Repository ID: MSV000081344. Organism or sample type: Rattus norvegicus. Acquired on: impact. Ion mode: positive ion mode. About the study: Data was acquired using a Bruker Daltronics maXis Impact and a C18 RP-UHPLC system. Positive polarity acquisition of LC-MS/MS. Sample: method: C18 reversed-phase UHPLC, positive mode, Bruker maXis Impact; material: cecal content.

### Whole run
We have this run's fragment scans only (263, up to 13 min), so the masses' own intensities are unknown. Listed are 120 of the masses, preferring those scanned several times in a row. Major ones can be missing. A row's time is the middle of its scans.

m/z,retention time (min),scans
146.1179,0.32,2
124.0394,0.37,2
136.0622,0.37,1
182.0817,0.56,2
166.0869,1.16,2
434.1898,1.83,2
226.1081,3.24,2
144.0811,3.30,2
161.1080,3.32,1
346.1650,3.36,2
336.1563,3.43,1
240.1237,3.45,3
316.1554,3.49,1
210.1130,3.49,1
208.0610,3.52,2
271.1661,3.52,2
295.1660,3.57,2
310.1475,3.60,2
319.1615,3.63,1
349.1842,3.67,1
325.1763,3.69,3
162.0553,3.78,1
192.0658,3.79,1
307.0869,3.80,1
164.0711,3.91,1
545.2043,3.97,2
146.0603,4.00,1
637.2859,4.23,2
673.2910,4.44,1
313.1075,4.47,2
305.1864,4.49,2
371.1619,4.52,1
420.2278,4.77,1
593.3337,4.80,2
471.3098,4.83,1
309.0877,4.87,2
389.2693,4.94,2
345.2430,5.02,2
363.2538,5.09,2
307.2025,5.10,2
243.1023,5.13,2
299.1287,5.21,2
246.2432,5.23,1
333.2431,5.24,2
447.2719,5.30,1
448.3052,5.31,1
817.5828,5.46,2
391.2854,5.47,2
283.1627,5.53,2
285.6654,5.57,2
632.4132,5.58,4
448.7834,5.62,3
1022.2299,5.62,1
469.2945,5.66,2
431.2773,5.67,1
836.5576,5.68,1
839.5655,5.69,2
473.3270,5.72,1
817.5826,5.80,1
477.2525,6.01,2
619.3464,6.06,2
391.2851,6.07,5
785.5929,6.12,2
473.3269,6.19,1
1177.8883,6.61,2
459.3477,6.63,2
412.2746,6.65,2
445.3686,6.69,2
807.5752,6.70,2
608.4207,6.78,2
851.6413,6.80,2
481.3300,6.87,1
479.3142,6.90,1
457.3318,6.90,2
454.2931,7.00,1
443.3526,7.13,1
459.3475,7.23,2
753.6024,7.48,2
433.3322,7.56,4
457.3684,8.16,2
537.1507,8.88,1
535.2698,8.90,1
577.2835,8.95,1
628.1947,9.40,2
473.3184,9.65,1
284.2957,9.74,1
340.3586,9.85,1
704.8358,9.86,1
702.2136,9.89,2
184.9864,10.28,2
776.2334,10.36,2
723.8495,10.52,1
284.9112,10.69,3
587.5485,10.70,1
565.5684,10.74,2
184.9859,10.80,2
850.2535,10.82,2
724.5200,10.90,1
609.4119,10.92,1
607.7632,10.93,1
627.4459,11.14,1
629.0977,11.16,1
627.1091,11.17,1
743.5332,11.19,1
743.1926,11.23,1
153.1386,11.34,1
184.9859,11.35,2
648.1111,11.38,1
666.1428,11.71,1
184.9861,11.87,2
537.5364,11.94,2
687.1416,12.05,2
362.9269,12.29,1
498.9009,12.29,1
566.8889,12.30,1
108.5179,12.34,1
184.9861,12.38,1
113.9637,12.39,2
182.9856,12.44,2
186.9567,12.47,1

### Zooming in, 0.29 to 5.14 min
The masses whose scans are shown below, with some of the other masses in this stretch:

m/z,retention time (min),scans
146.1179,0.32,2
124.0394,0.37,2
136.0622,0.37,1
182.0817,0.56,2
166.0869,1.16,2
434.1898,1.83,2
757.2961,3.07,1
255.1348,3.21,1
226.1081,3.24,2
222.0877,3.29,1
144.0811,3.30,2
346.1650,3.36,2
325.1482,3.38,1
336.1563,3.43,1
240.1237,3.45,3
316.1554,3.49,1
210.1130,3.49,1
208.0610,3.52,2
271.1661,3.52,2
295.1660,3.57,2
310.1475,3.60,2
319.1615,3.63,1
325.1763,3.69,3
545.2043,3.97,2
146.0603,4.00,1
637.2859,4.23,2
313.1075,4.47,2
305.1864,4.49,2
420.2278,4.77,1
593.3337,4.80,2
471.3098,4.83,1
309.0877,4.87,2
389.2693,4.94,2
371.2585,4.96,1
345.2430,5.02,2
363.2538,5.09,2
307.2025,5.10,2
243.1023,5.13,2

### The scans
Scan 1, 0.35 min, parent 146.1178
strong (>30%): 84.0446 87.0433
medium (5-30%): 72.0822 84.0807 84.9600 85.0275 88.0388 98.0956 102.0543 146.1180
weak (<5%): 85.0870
Ion formula C7H16NO2+; adduct and structure open. Class: Carboxylic acids and derivatives. This scan alone may not settle the call.
Peak formulas, by exact mass:
- 84.0446 = C4H6NO+
- 84.0807 = C5H10N+ (loss of C2H6O2)
- 87.0433 = C4H7O2+ (loss of C3H9N)
- 88.0388 = C3H6NO2+ (loss of C4H10)
- 98.0956 = C6H12N+ (loss of CH4O2)
- 102.0543 = C4H8NO2+ (loss of C3H8)
- 146.1180 = C7H16NO2+ (precursor)

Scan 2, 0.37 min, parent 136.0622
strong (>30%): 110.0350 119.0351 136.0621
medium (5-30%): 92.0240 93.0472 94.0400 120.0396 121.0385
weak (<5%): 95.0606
Ion formula C5H6N5+; adduct and structure open.
Peak formulas, by exact mass:
- 92.0240 = C4H2N3+ (loss of CH4N2)
- 94.0400 = C4H4N3+ (loss of CH2N2)
- 119.0351 = C5H3N4+ (loss of NH3)
- 136.0621 = C5H6N5+ (precursor)

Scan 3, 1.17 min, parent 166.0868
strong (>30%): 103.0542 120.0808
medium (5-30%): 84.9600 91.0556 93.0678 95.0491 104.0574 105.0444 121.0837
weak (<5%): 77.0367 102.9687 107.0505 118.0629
Likely Phenylalanine, NC(Cc1ccccc1)C(=O)O or a close isomer (C9H11NO2, [M+H]+).
Possible structures for C9H11NO2 [M+H]+ (probability):
- 0.45 Phenylalanine, NC(Cc1ccccc1)C(=O)O
- 0.55 not listed
Peak formulas, by exact mass:
- 95.0491 = C6H7O+ (loss of C3H5NO)
- 103.0542 = C8H7+ (loss of CH5NO2)
- 120.0808 = C8H10N+ (loss of CH2O2)

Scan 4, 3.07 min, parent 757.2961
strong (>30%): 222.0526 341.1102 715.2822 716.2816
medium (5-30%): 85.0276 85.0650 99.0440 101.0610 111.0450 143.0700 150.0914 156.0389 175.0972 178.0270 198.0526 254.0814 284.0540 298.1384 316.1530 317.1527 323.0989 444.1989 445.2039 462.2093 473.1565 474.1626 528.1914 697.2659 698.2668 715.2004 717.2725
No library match. No confident formula. By mass alone: 150.0914 C9H12NO+, 99.0440 C5H7O2+, 85.0650 C5H9O+.

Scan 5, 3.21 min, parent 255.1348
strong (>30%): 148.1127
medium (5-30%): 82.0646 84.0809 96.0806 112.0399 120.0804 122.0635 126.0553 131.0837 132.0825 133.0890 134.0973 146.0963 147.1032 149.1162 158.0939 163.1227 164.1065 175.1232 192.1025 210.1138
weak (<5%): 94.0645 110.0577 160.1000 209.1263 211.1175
Likely formula C12H18N2O4 ([M+H]+, ion C12H19N2O4+).
Peak formulas, by exact mass:
- 82.0646 = C5H8N+
- 84.0809 = C5H10N+
- 94.0645 = C6H8N+
- 96.0806 = C6H10N+
- 112.0399 = C5H6NO2+
- 120.0804 = C8H10N+
- 126.0553 = C6H8NO2+
- 134.0973 = C9H12N+
- 146.0963 = C10H12N+
- 148.1127 = C10H14N+
- 163.1227 = C10H15N2+ (loss of C2H4O4)
- 164.1065 = C10H14NO+ (loss of C2H5NO3)
- 175.1232 = C11H15N2+ (loss of CH4O4)
- 192.1025 = C11H14NO2+ (loss of CH5NO2)

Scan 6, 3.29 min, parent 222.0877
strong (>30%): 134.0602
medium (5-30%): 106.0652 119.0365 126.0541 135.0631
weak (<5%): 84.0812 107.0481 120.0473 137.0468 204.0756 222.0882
Likely formula C10H11N3O3 ([M+H]+, ion C10H12N3O3+).
Peak formulas, by exact mass:
- 106.0652 = C7H8N+
- 134.0602 = C8H8NO+ (loss of C2H4N2O2)
- 222.0882 = C10H12N3O3+ (precursor)

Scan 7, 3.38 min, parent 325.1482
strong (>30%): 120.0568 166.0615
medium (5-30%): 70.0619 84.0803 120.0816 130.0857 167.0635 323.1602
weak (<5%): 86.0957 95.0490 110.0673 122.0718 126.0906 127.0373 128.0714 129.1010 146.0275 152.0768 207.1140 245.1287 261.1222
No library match. No confident formula. By mass alone: 120.0816 C8H10N+, 84.0803 C5H10N+.

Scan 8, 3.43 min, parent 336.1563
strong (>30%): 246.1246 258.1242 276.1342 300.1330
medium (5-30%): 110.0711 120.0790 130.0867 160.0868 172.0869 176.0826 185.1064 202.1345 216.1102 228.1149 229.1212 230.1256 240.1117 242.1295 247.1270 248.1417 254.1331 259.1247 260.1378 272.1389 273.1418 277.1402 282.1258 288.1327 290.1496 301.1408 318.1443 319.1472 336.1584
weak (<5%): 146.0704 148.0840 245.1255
Likely formula C16H21N3O5 ([M+H]+, ion C16H22N3O5+).
Peak formulas, by exact mass:
- 110.0711 = C5H8N3+
- 130.0867 = C6H12NO2+
- 160.0868 = C9H10N3+
- 172.0869 = C10H10N3+
- 176.0826 = C9H10N3O+
- 202.1345 = C12H16N3+
- 240.1117 = C11H16N2O4+•
- 242.1295 = C14H16N3O+ (loss of C2H6O4)
- 246.1246 = C13H16N3O2+ (loss of C3H6O3)
- 258.1242 = C14H16N3O2+ (loss of C2H6O3)
- 272.1389 = C15H18N3O2+ (loss of CH2O2 + H2O)
- 276.1342 = C14H18N3O3+ (loss of C2H4O2)
- 290.1496 = C15H20N3O3+ (loss of CH2O2)
- 318.1443 = C16H20N3O4+ (loss of H2O)
- 336.1584 = C16H22N3O5+ (precursor)

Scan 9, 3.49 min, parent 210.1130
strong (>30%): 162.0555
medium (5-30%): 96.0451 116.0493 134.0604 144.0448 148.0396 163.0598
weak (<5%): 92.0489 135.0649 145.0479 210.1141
Ion formula C11H16NO3+; adduct and structure open.
Peak formulas, by exact mass:
- 96.0451 = C5H6NO+
- 116.0493 = C8H6N+
- 134.0604 = C8H8NO+ (loss of C3H8O2)
- 144.0448 = C9H6NO+
- 148.0396 = C8H6NO2+
- 162.0555 = C9H8NO2+
- 210.1141 = C11H16NO3+ (precursor)

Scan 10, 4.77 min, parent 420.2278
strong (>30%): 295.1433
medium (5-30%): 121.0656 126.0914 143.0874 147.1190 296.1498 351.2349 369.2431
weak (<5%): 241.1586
Best ion formula, uncertain: C25H30N3O3+.
Peak formulas, by exact mass:
- 121.0656 = C8H9O+
- 126.0914 = C7H12NO+
- 241.1586 = C17H21O+
- 295.1433 = C18H19N2O2+

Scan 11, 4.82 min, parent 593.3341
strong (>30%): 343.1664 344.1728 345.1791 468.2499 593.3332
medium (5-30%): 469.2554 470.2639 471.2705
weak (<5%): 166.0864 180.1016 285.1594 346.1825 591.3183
Likely formula C33H44N4O6 ([M+H]+, ion C33H45N4O6+).
Possible structures for C33H44N4O6 [M+H]+ (probability):
- 0.12 CCC1=C(C)C(=O)NC1CC1=NC(=Cc2[nH]c(CC3NC(=O)C(CC)C3C)c(C)c2CCC(=O)O)C(CCC(=O)O)=C1C (in silico)
- 0.04 CCC=C(C)C(Cc1[nH]c(C=C2N=C(CC3NC(=O)C(C)=C3CC)C(C)=C2CCC(=O)O)c(CCC(=O)O)c1C)NC=O
- 0.84 not listed
Peak formulas, by exact mass:
- 343.1664 = C19H23N2O4+
- 344.1728 = C19H24N2O4+•
- 468.2499 = C26H34N3O5+
- 470.2639 = C26H36N3O5+
- 593.3332 = C33H45N4O6+ (precursor)

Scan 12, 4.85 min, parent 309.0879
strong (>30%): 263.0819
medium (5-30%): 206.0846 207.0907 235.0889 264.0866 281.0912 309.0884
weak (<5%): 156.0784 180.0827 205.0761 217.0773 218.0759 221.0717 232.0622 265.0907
Likely Flazin, O=C(O)c1cc2c([nH]c3ccccc32)c(-c2ccc(CO)o2)n1 (C17H12N2O4, [M+H]+).
Possible structures for C17H12N2O4 [M+H]+ (probability):
- 0.81 Flazin, O=C(O)c1cc2c([nH]c3ccccc32)c(-c2ccc(CO)o2)n1
- 0.19 not listed
Peak formulas, by exact mass:
- 206.0846 = C14H10N2+•
- 263.0819 = C16H11N2O2+ (loss of CH2O2)
- 281.0912 = C16H13N2O3+ (loss of CO)
- 309.0884 = C17H13N2O4+ (precursor)

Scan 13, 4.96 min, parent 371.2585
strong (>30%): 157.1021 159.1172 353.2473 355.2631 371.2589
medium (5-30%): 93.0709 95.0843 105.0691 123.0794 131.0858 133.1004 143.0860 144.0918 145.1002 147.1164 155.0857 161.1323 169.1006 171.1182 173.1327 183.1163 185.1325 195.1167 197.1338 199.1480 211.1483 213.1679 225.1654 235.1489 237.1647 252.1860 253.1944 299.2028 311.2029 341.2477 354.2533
Ion formula C24H35O3+; adduct and structure open.
Peak formulas, by exact mass:
- 93.0709 = C7H9+
- 105.0691 = C8H9+
- 131.0858 = C10H11+
- 133.1004 = C10H13+
- 143.0860 = C11H11+
- 147.1164 = C11H15+
- 155.0857 = C12H11+
- 157.1021 = C12H13+
- 159.1172 = C12H15+
- 161.1323 = C12H17+
- 169.1006 = C13H13+
- 173.1327 = C13H17+
- 183.1163 = C14H15+
- 185.1325 = C14H17+
- 195.1167 = C15H15+
- 199.1480 = C15H19+
- 211.1483 = C16H19+
- 237.1647 = C18H21+
- 253.1944 = C19H25+
- 341.2477 = C23H33O2+ (loss of CH2O)
- 353.2473 = C24H33O2+ (loss of H2O)
- 371.2589 = C24H35O3+ (precursor)

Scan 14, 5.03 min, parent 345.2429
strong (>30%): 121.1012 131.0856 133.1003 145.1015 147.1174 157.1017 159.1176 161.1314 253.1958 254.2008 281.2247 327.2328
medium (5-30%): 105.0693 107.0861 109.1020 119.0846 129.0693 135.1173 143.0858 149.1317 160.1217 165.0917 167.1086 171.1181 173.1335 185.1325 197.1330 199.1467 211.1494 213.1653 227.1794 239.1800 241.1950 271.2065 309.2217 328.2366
Level 3: related to the [M+H-2H2O]+ ion of 1beta,3alpha,7alpha-Trihydroxy-5beta-cholan-24-oic Acid, CC(CCC(=O)O)C1CCC2C3C(O)CC4CC(O)CC(O)C4(C)C3CCC12C, with -C2H4 (-28.0313 Da). Ion formula C22H33O3+. Treat the relationship as a lead only.
Peak formulas, by exact mass:
- 105.0693 = C8H9+
- 107.0861 = C8H11+
- 109.1020 = C8H13+
- 121.1012 = C9H13+
- 129.0693 = C10H9+
- 131.0856 = C10H11+
- 135.1173 = C10H15+
- 143.0858 = C11H11+
- 145.1015 = C11H13+
- 147.1174 = C11H15+
- 157.1017 = C12H13+
- 159.1176 = C12H15+
- 165.0917 = C10H13O2+
- 173.1335 = C13H17+
- 185.1325 = C14H17+
- 197.1330 = C15H17+
- 211.1494 = C16H19+
- 227.1794 = C17H23+
- 239.1800 = C18H23+
- 241.1950 = C18H25+
- 309.2217 = C22H29O+ (loss of 2 H2O)
- 327.2328 = C22H31O2+ (loss of H2O)

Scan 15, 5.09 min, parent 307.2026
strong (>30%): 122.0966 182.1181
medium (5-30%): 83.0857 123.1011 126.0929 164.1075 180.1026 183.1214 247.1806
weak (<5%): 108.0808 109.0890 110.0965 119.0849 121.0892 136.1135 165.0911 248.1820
Best ion formula, uncertain: C17H27N2O3+.
Peak formulas, by exact mass:
- 83.0857 = C6H11+
- 122.0966 = C8H12N+
- 164.1075 = C10H14NO+
- 180.1026 = C10H14NO2+
- 182.1181 = C10H16NO2+
- 247.1806 = C15H23N2O+ (loss of C2H4O2)

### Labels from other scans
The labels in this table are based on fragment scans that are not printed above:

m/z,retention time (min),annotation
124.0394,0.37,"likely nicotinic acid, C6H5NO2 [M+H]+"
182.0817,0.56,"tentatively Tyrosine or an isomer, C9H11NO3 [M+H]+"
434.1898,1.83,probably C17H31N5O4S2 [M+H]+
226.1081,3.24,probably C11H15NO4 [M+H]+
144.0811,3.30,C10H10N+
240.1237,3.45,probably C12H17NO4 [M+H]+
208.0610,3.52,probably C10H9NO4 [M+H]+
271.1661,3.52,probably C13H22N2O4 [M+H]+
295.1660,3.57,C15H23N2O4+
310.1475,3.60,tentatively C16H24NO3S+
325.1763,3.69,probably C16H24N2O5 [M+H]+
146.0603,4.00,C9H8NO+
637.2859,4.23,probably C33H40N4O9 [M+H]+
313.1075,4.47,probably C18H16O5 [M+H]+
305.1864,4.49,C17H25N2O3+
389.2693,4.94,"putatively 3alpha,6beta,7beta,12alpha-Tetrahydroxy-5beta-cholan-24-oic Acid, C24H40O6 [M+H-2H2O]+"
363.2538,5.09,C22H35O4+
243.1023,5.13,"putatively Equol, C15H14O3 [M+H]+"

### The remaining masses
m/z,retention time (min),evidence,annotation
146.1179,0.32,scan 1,probably C7H16NO2+
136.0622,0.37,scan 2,C5H6N5+
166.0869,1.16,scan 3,"likely Phenylalanine or an isomer, C9H11NO2 [M+H]+"
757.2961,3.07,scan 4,unlabelled
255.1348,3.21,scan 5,probably C12H18N2O4 [M+H]+
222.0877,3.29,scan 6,probably C10H11N3O3 [M+H]+
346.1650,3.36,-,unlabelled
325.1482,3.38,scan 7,unlabelled
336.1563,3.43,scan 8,probably C16H21N3O5 [M+H]+
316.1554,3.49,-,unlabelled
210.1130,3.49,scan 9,C11H16NO3+
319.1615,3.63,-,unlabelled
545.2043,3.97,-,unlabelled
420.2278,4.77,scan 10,tentatively C25H30N3O3+
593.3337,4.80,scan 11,probably C33H44N4O6 [M+H]+
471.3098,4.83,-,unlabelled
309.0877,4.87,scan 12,"likely Flazin, C17H12N2O4 [M+H]+"
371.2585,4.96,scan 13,C24H35O3+
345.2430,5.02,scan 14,C22H33O3+
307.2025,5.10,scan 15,tentatively C17H27N2O3+